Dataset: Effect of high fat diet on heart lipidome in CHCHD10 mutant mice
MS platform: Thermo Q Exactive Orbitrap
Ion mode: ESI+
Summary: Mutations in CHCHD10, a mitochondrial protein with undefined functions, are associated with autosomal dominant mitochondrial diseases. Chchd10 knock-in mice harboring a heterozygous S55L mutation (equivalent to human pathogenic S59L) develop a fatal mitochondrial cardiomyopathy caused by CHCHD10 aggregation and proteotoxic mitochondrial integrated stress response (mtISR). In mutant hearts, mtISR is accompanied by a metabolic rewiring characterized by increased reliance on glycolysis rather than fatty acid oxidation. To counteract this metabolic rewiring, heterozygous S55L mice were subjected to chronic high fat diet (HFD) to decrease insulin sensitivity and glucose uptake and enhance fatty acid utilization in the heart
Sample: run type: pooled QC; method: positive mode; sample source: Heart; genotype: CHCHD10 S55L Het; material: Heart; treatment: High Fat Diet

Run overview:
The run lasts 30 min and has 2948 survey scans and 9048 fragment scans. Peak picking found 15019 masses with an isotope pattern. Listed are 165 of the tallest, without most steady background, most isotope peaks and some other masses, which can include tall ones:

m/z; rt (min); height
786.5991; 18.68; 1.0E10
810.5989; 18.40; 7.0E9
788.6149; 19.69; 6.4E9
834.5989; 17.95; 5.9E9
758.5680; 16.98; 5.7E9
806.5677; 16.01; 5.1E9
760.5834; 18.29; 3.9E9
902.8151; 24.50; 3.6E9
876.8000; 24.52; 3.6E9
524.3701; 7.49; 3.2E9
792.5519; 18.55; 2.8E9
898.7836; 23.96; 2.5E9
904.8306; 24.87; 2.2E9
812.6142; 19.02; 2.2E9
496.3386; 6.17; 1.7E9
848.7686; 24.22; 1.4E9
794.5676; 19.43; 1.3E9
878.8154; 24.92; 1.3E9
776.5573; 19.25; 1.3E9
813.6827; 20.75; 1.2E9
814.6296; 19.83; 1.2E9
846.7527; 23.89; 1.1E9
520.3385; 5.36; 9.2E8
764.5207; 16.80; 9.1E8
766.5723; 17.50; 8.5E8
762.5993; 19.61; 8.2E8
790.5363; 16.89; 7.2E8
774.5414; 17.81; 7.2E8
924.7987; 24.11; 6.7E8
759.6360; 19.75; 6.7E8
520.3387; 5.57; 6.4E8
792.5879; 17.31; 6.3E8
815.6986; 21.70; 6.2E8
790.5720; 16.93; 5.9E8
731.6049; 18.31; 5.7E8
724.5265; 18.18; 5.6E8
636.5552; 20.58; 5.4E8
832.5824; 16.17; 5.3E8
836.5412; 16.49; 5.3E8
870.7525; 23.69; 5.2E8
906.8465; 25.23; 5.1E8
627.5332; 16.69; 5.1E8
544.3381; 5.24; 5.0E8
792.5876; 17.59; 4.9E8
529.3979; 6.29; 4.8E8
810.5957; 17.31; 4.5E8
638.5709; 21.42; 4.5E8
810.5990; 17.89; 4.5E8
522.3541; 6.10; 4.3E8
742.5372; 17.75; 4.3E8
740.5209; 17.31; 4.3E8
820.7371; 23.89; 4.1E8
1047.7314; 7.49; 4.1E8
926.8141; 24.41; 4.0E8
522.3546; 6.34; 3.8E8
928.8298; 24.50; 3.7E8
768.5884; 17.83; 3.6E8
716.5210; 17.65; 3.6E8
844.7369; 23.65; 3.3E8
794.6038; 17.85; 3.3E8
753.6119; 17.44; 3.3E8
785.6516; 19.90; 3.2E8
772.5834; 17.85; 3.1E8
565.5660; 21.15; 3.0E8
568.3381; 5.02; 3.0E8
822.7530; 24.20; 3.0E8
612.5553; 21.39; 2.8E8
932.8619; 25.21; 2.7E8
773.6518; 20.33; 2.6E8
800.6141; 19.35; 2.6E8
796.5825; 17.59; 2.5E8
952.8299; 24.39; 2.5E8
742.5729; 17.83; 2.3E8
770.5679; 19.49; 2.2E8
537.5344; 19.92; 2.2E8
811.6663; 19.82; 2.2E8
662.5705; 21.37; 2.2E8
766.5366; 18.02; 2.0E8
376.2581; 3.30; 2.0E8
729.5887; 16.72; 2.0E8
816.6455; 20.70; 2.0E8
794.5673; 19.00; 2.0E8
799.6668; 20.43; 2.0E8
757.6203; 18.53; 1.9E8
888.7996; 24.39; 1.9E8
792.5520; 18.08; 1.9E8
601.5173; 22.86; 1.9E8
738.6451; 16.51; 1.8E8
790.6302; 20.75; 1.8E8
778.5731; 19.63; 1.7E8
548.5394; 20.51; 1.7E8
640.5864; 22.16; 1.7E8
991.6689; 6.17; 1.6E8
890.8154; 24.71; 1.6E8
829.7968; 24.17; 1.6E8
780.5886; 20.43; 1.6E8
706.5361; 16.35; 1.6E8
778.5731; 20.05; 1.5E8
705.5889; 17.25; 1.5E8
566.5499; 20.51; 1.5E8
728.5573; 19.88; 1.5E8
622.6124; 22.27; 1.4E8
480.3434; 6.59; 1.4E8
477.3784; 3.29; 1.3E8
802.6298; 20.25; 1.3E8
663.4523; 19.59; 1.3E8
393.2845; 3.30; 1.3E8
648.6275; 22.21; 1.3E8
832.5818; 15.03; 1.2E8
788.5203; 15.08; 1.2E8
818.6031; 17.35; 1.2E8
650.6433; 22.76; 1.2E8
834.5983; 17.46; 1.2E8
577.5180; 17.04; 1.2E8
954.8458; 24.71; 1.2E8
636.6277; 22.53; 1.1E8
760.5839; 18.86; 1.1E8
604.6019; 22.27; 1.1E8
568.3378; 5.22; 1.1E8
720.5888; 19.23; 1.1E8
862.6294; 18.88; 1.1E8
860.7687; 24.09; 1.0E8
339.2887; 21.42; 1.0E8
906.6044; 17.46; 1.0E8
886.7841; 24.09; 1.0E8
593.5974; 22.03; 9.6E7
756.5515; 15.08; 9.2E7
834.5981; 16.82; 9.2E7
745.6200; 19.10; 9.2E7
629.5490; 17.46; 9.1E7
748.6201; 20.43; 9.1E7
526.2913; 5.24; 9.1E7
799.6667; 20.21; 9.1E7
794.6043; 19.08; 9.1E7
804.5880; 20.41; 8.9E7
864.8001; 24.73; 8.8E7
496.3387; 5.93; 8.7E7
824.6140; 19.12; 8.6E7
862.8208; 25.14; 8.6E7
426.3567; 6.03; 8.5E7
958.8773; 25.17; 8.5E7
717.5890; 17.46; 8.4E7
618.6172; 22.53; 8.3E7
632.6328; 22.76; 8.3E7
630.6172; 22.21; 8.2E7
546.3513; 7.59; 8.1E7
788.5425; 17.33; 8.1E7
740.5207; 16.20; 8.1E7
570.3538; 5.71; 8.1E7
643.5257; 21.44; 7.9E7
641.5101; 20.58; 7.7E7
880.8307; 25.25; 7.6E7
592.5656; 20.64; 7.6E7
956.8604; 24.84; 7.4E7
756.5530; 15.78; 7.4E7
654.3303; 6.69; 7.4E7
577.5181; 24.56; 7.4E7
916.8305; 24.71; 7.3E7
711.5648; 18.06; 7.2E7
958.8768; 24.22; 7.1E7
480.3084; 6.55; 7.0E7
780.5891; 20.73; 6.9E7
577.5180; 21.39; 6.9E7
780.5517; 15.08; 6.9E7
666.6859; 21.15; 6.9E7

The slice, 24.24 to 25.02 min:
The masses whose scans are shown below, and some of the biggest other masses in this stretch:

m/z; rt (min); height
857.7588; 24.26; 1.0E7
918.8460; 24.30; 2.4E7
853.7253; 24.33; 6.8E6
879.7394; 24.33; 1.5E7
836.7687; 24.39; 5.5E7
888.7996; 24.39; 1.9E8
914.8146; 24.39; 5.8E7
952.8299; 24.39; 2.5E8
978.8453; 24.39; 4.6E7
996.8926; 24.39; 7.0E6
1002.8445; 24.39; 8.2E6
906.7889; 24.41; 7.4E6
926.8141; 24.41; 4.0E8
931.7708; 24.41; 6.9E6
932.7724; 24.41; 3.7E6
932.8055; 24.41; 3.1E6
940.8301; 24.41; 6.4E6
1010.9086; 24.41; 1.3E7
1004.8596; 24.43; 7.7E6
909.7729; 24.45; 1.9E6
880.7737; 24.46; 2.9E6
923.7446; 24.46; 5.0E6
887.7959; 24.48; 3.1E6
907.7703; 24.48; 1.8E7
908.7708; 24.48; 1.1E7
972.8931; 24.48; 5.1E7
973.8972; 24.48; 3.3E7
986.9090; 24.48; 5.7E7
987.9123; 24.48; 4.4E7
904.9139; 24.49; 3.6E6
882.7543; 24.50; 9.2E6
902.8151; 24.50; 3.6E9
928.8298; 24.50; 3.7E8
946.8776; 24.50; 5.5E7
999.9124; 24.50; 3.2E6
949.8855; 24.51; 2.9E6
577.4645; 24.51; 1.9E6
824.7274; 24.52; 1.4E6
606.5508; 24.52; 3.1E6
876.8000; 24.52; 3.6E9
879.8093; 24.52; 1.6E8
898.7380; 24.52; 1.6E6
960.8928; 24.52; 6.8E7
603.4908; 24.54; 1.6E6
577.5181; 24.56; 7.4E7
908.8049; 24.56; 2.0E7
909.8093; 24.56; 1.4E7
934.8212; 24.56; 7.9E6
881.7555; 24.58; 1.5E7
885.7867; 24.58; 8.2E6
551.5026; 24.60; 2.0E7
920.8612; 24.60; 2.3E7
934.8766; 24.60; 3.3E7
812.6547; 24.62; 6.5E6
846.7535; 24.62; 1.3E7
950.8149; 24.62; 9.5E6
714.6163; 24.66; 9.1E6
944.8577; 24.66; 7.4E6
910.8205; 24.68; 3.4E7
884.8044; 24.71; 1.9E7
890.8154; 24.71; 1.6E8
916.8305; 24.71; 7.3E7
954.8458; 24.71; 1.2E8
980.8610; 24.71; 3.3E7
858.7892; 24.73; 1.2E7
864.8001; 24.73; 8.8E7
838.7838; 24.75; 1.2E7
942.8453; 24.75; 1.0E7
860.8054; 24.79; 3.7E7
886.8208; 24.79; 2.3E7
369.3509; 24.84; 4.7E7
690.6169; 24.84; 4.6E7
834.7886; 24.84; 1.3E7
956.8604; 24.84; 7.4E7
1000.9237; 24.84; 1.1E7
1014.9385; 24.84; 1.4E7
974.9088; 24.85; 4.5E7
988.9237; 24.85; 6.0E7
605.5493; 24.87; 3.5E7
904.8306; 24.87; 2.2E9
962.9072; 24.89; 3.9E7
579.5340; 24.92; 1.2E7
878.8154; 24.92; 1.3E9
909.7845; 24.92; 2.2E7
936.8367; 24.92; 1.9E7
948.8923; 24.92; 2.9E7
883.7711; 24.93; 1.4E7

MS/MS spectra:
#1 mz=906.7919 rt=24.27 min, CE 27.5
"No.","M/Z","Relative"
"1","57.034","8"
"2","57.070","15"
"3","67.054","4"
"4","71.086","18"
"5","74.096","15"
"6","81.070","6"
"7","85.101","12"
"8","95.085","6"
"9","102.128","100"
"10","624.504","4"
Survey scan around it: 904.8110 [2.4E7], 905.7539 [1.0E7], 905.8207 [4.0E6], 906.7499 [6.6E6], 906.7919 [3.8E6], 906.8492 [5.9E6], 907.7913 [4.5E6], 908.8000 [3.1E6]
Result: Tentative composition C59H104NO5+. Confidence 0.56. The spectrum may be mixed.
Assigned peaks: 95.085: C7H11+; 85.101: C6H13+; 81.070: C6H9+; 71.086: C5H11+; 57.070: C4H9+; 57.034: C3H5O+

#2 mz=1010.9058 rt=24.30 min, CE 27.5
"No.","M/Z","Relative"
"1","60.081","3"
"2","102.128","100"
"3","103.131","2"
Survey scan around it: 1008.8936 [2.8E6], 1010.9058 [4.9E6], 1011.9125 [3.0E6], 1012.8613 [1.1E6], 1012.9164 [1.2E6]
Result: Tentative composition C65H120NO6+. Confidence 0.68.

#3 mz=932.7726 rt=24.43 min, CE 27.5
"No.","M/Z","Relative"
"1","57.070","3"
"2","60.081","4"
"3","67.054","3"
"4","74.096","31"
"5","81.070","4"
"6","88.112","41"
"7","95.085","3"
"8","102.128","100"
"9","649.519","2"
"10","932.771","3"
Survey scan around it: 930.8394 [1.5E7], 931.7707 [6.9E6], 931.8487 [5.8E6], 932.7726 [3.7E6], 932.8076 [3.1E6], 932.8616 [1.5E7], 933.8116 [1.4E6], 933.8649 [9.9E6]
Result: Tentative composition C59H104NaO6+. What was isolated is the M+1 isotope of that ion. The spectrum may be mixed.

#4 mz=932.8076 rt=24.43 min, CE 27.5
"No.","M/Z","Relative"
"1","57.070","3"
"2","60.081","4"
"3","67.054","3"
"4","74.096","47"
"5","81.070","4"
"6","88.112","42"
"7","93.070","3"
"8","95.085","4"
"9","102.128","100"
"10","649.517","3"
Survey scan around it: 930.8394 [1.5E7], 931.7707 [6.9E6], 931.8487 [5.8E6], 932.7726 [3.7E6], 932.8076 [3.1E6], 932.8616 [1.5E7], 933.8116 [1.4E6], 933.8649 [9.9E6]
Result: Tentative composition C61H106NO5+. Confidence 0.70. The spectrum may be mixed.

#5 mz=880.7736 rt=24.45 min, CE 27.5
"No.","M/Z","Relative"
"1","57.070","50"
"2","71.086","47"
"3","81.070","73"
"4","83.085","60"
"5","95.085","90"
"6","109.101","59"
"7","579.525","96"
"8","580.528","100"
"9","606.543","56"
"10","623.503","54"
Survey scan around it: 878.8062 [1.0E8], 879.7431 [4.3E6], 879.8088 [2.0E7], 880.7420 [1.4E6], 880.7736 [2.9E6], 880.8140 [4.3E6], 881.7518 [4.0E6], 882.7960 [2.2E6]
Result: Tentative composition C57H102NO5+. This ion alone may not settle the call. Confidence 0.89. The spectrum may be mixed.
Assigned peaks: 623.503: C41H67O4+; 606.543: C38H72NO4+; 580.528: C36H70NO4+; 109.101: C8H13+; 95.085: C7H11+; 83.085: C6H11+; 81.070: C6H9+; 71.086: C5H11+; 57.070: C4H9+

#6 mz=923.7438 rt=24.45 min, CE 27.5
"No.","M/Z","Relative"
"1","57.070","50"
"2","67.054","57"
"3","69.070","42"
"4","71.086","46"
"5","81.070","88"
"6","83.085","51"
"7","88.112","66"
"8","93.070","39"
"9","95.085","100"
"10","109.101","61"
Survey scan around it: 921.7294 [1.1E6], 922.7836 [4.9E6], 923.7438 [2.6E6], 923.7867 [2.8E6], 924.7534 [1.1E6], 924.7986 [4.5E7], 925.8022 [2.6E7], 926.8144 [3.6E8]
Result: Tentative composition C57H104KO6+.
Assigned peaks: 109.101: C8H13+; 95.085: C7H11+; 93.070: C7H9+; 83.085: C6H11+; 81.070: C6H9+; 71.086: C5H11+; 69.070: C5H9+; 67.054: C5H7+; 57.070: C4H9+

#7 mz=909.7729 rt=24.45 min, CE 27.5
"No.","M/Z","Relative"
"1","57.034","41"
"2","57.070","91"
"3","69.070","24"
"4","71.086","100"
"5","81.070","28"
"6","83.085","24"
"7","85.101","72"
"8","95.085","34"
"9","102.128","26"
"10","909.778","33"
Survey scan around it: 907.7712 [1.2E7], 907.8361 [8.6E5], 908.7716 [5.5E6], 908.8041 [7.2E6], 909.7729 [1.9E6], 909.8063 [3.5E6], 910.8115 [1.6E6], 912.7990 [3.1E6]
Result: Small ions: 102.128 C6H16N+, 95.085 C7H11+, 85.101 C6H13+, 83.085 C6H11+, 81.070 C6H9+, 71.086 C5H11+, 69.070 C5H9+, 57.070 C4H9+, 57.034 C3H5O+. The spectrum may be mixed.

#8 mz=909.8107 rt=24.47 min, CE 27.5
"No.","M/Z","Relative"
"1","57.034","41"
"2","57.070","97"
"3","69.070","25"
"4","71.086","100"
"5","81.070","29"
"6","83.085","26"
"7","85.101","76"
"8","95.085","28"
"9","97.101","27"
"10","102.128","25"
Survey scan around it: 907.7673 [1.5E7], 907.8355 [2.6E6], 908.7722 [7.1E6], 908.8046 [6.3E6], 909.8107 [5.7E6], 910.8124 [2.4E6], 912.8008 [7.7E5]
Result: Small ions: 102.128 C6H16N+, 97.101 C7H13+, 95.085 C7H11+, 85.101 C6H13+, 83.085 C6H11+, 81.070 C6H9+, 71.086 C5H11+, 69.070 C5H9+, 57.070 C4H9+, 57.034 C3H5O+.

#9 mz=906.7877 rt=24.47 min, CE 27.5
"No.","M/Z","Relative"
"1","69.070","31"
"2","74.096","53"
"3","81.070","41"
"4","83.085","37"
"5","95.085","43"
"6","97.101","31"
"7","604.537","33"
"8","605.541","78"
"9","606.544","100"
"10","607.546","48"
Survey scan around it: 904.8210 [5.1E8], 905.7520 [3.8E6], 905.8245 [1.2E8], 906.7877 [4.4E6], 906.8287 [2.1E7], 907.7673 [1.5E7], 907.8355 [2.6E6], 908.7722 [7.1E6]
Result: Ion formula C57H105NNaO5+; adduct and structure open. This ion alone may not settle the call. Confidence 0.90.
Assigned peaks: 97.101: C7H13+; 95.085: C7H11+; 83.085: C6H11+; 81.070: C6H9+; 74.096: C4H12N+; 69.070: C5H9+

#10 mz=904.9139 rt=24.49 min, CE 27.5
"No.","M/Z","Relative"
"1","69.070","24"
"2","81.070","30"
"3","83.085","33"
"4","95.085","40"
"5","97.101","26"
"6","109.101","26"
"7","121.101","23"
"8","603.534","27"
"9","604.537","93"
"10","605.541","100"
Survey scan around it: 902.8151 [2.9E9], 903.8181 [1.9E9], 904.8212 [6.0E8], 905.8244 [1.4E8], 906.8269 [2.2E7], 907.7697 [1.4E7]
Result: Small ions: 121.101 C9H13+, 109.101 C8H13+, 97.101 C7H13+, 95.085 C7H11+, 83.085 C6H11+, 81.070 C6H9+, 69.070 C5H9+. The spectrum may be mixed.

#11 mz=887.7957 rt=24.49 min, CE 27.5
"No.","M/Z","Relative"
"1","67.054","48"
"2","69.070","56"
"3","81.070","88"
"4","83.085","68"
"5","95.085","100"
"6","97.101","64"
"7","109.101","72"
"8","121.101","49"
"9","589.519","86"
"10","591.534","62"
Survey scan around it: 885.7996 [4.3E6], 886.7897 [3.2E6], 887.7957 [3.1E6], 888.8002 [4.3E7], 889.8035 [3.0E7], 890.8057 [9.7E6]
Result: Tentative composition C57H105O6+.

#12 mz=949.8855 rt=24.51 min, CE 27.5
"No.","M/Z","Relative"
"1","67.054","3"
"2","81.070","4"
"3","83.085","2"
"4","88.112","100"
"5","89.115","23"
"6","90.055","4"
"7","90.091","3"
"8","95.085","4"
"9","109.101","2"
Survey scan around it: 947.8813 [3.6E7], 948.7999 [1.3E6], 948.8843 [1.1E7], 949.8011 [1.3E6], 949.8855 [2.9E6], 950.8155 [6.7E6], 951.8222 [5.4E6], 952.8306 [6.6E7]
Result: Ion formula C59H117N2O6+; adduct and structure open. This ion alone may not settle the call. Confidence 0.93.
Assigned peaks: 95.085: C7H11+; 90.055: C3H8NO2+; 88.112: C5H14N+; 81.070: C6H9+

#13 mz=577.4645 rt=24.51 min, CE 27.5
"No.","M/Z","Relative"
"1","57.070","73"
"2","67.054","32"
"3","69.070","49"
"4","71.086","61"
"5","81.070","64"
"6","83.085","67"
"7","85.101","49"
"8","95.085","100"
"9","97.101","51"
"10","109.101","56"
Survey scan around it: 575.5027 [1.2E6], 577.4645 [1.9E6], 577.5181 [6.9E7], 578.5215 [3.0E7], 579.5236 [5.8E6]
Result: [M+H]+ of C32H64O8; probably CC(O)CCCCCCCCCCCCCCCCCCCCCC(O)CCOC1OC(CO)C(O)C(O)C1O or a near isomer. Confidence 0.78. The spectrum may be mixed.
Structure candidates for C32H64O8 [M+H]+, most likely first: CC(O)CCCCCCCCCCCCCCCCCCCCCC(O)CCOC1OC(CO)C(O)C(O)C1O 0.48; none of these 0.52
Assigned peaks: 109.101: C8H13+; 97.101: C7H13+; 95.085: C7H11+; 85.101: C6H13+; 83.085: C6H11+; 81.070: C6H9+; 71.086: C5H11+; 69.070: C5H9+; 67.054: C5H7+; 57.070: C4H9+

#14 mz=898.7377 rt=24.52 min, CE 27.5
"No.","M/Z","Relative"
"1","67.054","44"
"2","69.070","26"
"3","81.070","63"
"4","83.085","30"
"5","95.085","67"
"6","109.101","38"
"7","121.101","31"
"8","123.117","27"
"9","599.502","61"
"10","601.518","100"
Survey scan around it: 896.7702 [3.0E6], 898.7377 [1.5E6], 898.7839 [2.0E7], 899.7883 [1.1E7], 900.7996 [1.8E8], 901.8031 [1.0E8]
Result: Small ions: 123.117 C9H15+, 121.101 C9H13+, 109.101 C8H13+, 95.085 C7H11+, 83.085 C6H11+, 81.070 C6H9+, 69.070 C5H9+, 67.054 C5H7+. The spectrum may be mixed.

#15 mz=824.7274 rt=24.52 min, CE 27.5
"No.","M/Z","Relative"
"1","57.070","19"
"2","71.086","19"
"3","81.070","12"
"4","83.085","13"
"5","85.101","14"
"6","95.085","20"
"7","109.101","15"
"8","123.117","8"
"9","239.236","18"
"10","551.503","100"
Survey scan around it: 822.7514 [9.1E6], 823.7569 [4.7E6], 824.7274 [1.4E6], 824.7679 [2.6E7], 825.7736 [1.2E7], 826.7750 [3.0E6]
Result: Small ions: 123.117 C9H15+, 109.101 C8H13+, 95.085 C7H11+, 85.101 C6H13+, 83.085 C6H11+, 81.070 C6H9+, 71.086 C5H11+, 57.070 C4H9+. The spectrum may be mixed.

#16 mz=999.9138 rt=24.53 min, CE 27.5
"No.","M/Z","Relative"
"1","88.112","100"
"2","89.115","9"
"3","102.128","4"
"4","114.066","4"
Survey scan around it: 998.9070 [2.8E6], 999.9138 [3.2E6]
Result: Tentative composition C64H120NO6+. What was isolated is the M+1 isotope of that ion. Confidence 0.77.

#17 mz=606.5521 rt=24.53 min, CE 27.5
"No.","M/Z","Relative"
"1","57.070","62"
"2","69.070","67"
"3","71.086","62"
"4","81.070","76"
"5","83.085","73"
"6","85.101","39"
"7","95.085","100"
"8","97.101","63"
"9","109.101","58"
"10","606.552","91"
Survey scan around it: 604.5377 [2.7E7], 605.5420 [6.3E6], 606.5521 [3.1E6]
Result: Small ions: 109.101 C8H13+, 97.101 C7H13+, 95.085 C7H11+, 85.101 C6H13+, 83.085 C6H11+, 81.070 C6H9+, 71.086 C5H11+, 69.070 C5H9+, 57.070 C4H9+.

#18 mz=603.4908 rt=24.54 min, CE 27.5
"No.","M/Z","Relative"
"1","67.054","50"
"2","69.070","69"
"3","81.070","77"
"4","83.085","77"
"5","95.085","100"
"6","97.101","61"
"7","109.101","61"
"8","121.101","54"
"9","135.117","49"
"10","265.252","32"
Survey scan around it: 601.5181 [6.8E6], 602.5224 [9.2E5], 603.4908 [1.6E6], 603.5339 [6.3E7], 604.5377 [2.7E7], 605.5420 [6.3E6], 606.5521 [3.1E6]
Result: Tentative formulas, best first: C45H63+, score 0.85. If C45H63+: assigned product ions: 135.117 C10H15+, 121.101 C9H13+, 109.101 C8H13+, 97.101 C7H13+, 95.085 C7H11+, 83.085 C6H11+, 81.070 C6H9+, 69.070 C5H9+, 67.054 C5H7+. The spectrum may be mixed.

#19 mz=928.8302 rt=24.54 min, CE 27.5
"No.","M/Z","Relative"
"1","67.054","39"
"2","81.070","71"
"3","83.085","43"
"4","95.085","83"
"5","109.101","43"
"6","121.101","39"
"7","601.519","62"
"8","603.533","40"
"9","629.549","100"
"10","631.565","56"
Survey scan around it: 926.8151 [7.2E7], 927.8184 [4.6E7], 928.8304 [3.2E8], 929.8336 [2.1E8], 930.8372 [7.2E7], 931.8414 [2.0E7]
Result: triacylglycerol; TG 56:4; C59H106O6; [M+NH4]+.
Assigned peaks: 631.565: C41H75O4+; 629.549: C41H73O4+; 603.533: C39H71O4+; 601.519: C39H69O4+; 121.101: C9H13+; 109.101: C8H13+; 95.085: C7H11+; 83.085: C6H11+; 81.070: C6H9+; 67.054: C5H7+

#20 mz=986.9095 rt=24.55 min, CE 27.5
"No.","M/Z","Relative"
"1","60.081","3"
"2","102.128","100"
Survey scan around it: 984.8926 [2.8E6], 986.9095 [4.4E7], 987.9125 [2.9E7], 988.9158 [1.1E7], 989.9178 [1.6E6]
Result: Tentative composition C63H120NO6+. Confidence 0.83.

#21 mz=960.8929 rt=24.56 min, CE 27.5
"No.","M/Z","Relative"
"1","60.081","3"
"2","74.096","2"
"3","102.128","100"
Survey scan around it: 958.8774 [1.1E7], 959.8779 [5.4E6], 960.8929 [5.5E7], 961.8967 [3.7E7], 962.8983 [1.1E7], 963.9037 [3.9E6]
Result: Tentative composition C61H118NO6+. Confidence 0.88. Class: Glycerolipids.

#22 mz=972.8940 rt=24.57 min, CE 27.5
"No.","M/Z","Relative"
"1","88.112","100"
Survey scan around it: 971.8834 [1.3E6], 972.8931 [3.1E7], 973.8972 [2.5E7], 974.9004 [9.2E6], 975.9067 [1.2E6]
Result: Tentative composition C62H118NO6+. A better scan would help confirm this. Confidence 0.69.

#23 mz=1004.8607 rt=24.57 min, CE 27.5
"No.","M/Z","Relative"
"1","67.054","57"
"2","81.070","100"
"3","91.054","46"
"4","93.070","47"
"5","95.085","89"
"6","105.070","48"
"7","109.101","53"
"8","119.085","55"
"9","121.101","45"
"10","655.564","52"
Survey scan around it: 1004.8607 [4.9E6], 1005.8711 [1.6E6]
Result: Ion formula C65H114NO6+; adduct and structure open. Confidence 0.98. Class: Glycerolipids.
Assigned peaks: 655.564: C43H75O4+; 121.101: C9H13+; 119.085: C9H11+; 109.101: C8H13+; 105.070: C8H9+; 95.085: C7H11+; 93.070: C7H9+; 91.054: C7H7+; 81.070: C6H9+; 67.054: C5H7+

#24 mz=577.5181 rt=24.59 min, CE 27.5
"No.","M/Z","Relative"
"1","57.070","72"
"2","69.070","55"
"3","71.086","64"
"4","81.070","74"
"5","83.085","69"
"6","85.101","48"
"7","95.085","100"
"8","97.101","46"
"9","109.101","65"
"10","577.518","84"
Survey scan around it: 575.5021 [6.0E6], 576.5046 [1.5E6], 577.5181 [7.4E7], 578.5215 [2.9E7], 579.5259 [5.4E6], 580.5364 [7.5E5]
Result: Ion formula C37H69O4+; adduct and structure open. Confidence 1.00. Class: Glycerolipids.
Assigned peaks: 577.518: precursor; 109.101: C8H13+; 97.101: C7H13+; 95.085: C7H11+; 85.101: C6H13+; 83.085: C6H11+; 81.070: C6H9+; 71.086: C5H11+; 69.070: C5H9+; 57.070: C4H9+

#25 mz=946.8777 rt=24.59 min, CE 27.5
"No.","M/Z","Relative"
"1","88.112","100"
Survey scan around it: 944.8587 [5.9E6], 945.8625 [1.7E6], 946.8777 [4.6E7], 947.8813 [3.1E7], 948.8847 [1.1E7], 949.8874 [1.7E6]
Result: Tentative composition C60H116NO6+. A better scan would help confirm this. Confidence 0.79.

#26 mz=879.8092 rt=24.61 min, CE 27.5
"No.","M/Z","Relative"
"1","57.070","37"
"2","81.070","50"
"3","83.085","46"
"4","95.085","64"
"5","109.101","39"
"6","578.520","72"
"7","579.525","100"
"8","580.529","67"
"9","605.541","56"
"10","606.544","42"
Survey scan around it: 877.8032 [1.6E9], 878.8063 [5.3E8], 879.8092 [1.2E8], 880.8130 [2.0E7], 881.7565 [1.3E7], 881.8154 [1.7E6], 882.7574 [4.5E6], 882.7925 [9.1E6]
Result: Ion formula C54H107N2O6+; adduct and structure open. This ion alone may not settle the call. Confidence 0.95.
Assigned peaks: 606.544: C38H72NO4+; 580.529: C36H70NO4+; 109.101: C8H13+; 95.085: C7H11+; 83.085: C6H11+; 81.070: C6H9+; 57.070: C4H9+

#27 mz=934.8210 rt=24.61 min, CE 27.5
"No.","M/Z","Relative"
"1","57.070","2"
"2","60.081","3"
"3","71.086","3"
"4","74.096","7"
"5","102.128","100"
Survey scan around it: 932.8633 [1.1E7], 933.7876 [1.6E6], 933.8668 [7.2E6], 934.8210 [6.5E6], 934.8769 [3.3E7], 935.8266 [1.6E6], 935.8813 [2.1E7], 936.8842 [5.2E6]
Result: Tentative composition C61H108NO5+. Confidence 0.58. The spectrum may be mixed.

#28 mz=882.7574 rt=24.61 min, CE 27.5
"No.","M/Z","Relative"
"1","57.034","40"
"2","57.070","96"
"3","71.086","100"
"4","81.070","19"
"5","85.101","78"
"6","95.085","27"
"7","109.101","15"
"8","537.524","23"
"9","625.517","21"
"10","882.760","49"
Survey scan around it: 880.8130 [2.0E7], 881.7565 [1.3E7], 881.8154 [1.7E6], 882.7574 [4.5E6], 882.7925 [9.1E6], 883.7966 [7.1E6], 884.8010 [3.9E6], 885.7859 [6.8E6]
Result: Tentative composition C55H102NaO6+. The spectrum may be mixed.

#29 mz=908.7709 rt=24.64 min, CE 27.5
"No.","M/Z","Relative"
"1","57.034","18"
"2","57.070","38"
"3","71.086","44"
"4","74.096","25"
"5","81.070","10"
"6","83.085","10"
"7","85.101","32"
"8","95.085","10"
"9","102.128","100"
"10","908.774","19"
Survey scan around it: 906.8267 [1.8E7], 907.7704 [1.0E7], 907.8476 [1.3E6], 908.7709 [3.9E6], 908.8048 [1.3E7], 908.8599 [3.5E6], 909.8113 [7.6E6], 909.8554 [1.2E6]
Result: Tentative composition C57H104NaO6+. What was isolated is the M+1 isotope of that ion. Confidence 0.85. The spectrum may be mixed.

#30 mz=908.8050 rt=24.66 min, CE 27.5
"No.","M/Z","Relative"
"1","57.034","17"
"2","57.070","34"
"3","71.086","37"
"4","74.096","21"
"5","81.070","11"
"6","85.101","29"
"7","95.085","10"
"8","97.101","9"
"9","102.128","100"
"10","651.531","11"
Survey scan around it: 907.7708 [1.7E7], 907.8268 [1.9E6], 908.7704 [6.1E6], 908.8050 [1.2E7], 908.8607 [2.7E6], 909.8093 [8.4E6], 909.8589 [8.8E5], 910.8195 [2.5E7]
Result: Ion formula C59H106NO5+; adduct and structure open. Confidence 0.91. Class: Glycerolipids. A better scan would help confirm this.
Assigned peaks: 651.531: C43H71O4+; 97.101: C7H13+; 95.085: C7H11+; 85.101: C6H13+; 81.070: C6H9+; 71.086: C5H11+; 57.070: C4H9+; 57.034: C3H5O+

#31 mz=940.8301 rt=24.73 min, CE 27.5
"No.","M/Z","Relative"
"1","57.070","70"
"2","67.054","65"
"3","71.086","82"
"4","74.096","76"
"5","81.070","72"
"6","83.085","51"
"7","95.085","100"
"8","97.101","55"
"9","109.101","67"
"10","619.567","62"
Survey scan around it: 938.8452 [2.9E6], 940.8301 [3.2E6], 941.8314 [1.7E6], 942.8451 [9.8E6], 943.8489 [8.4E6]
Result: Ion formula C60H110NO6+; adduct and structure open. Confidence 0.99. Class: Glycerolipids.
Assigned peaks: 619.567: C40H75O4+; 109.101: C8H13+; 97.101: C7H13+; 95.085: C7H11+; 83.085: C6H11+; 81.070: C6H9+; 71.086: C5H11+; 67.054: C5H7+; 57.070: C4H9+

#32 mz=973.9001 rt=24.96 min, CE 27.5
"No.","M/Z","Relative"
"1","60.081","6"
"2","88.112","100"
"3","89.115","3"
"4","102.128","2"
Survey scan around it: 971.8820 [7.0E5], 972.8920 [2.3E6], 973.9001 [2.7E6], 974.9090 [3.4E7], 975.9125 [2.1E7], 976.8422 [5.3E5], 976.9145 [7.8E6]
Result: Small ions: 88.112 C5H14N+, 60.081 C3H10N+.

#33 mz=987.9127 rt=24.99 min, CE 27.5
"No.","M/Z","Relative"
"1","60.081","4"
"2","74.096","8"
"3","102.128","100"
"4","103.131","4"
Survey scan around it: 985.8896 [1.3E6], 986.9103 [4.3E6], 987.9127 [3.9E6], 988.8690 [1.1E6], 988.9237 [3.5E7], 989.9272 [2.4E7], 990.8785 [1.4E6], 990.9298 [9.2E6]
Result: Tentative composition C63H120NO6+. Confidence 0.82. Class: Glycerolipids. What was isolated is the M+1 isotope of that ion.

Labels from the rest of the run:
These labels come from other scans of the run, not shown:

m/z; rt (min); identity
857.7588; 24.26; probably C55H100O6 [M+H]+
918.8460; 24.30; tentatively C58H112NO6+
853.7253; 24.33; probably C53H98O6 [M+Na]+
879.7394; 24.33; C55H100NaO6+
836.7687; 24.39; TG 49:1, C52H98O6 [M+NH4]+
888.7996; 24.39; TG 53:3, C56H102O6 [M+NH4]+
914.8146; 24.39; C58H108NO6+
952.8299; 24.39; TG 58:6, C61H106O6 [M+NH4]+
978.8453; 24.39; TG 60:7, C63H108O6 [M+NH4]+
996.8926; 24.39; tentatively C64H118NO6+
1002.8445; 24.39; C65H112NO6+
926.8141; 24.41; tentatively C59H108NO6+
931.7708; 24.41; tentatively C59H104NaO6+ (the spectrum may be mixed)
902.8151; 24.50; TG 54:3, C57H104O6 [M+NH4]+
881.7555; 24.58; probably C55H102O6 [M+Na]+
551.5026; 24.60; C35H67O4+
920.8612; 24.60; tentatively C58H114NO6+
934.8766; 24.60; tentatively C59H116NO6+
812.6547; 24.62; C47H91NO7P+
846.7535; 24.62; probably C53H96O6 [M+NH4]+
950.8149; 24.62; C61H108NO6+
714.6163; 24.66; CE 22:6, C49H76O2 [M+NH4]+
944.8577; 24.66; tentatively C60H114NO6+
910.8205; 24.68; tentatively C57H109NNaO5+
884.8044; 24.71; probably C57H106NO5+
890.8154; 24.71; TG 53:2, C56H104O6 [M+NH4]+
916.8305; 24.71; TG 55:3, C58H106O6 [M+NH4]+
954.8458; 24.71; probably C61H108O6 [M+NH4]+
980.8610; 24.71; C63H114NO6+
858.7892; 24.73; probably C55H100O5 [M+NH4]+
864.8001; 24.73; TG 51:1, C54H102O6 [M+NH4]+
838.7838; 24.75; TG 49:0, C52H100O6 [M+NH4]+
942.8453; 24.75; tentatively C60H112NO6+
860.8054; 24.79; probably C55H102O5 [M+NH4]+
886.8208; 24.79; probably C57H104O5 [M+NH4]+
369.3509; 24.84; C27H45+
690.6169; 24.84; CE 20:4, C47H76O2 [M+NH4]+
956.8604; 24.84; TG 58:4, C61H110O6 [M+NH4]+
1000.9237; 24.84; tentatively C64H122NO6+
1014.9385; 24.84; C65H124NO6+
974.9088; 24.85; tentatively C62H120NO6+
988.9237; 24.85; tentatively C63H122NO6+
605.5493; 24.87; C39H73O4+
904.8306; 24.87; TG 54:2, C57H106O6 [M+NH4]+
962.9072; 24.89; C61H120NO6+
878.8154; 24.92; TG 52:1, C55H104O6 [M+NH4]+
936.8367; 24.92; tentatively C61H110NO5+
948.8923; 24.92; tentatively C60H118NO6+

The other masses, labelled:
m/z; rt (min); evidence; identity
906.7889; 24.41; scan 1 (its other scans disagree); tentatively C59H104NO5+ (the spectrum may be mixed)
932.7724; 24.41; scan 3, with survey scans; probably an isotope peak of 931.7708
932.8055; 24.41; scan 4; tentatively C61H106NO5+ (the spectrum may be mixed)
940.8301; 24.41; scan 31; C60H110NO6+
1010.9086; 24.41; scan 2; tentatively C65H120NO6+
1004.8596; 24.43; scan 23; C65H114NO6+
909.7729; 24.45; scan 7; unknown
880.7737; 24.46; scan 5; tentatively C57H102NO5+ (the spectrum may be mixed)
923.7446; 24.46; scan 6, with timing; probably [M+K]+ of the molecule that gives 902.8151 (TG 54:3)
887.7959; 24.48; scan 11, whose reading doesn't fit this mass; unknown
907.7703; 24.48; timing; probably [M+Na]+ of the molecule that gives 902.8151 (TG 54:3)
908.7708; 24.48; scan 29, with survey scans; probably an isotope peak of 907.7703
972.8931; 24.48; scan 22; tentatively C62H118NO6+
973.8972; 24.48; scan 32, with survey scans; probably an isotope peak of 972.8931
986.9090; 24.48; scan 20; tentatively C63H120NO6+
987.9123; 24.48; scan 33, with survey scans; probably an isotope peak of 986.9090
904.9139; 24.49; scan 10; unknown
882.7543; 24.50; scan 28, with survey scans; probably an isotope peak of 881.7555
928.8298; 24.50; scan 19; TG 56:4, C59H106O6 [M+NH4]+
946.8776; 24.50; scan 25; tentatively C60H116NO6+
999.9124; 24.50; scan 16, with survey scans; probably an isotope peak of 998.9069
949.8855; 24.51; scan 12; probably C59H117N2O6+
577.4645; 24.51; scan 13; likely CC(O)CCCCCCCCCCCCCCCCCCCCCC(O)CCOC1OC(CO)C(O)C(O)C1O or an isomer, C32H64O8 [M+H]+ (the spectrum may be mixed)
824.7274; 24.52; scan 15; unknown
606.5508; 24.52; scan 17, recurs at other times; unknown (perhaps background, or a peak's tail)
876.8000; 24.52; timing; probably [M+NH4]+ of the molecule that gives 881.7555 (C55H102O6)
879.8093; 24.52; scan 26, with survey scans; probably an isotope peak of 876.8000, and not the ion that its scan alone suggests
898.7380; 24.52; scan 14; unknown
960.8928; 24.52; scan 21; tentatively C61H118NO6+
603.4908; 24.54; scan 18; unknown
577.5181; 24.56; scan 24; C37H69O4+
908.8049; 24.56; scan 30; probably C59H106NO5+
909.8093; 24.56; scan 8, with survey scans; probably an isotope peak of 908.8049
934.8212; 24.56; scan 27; tentatively C61H108NO5+ (the spectrum may be mixed)
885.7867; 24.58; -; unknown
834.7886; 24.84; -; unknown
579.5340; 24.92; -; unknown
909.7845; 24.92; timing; probably [M+Na]+ of the molecule that gives 904.8306 (TG 54:2)
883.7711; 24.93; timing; probably [M+Na]+ of the molecule that gives 878.8154 (TG 52:1)

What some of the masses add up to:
- At 24.50 min, 3 masses probably come from one molecule, TG 54:3 (C57H104O6): 902.8151 [M+NH4]+, 907.7703 [M+Na]+ and 923.7446 [M+K]+.
- At 24.58 min, 2 masses probably come from one molecule, C55H102O6: 881.7555 [M+Na]+ and 876.8000 [M+NH4]+.
- At 24.87 min, 2 masses probably come from one molecule, TG 54:2 (C57H106O6): 904.8306 [M+NH4]+ and 909.7845 [M+Na]+.
- At 24.92 min, 2 masses probably come from one molecule, TG 52:1 (C55H104O6): 878.8154 [M+NH4]+ and 883.7711 [M+Na]+.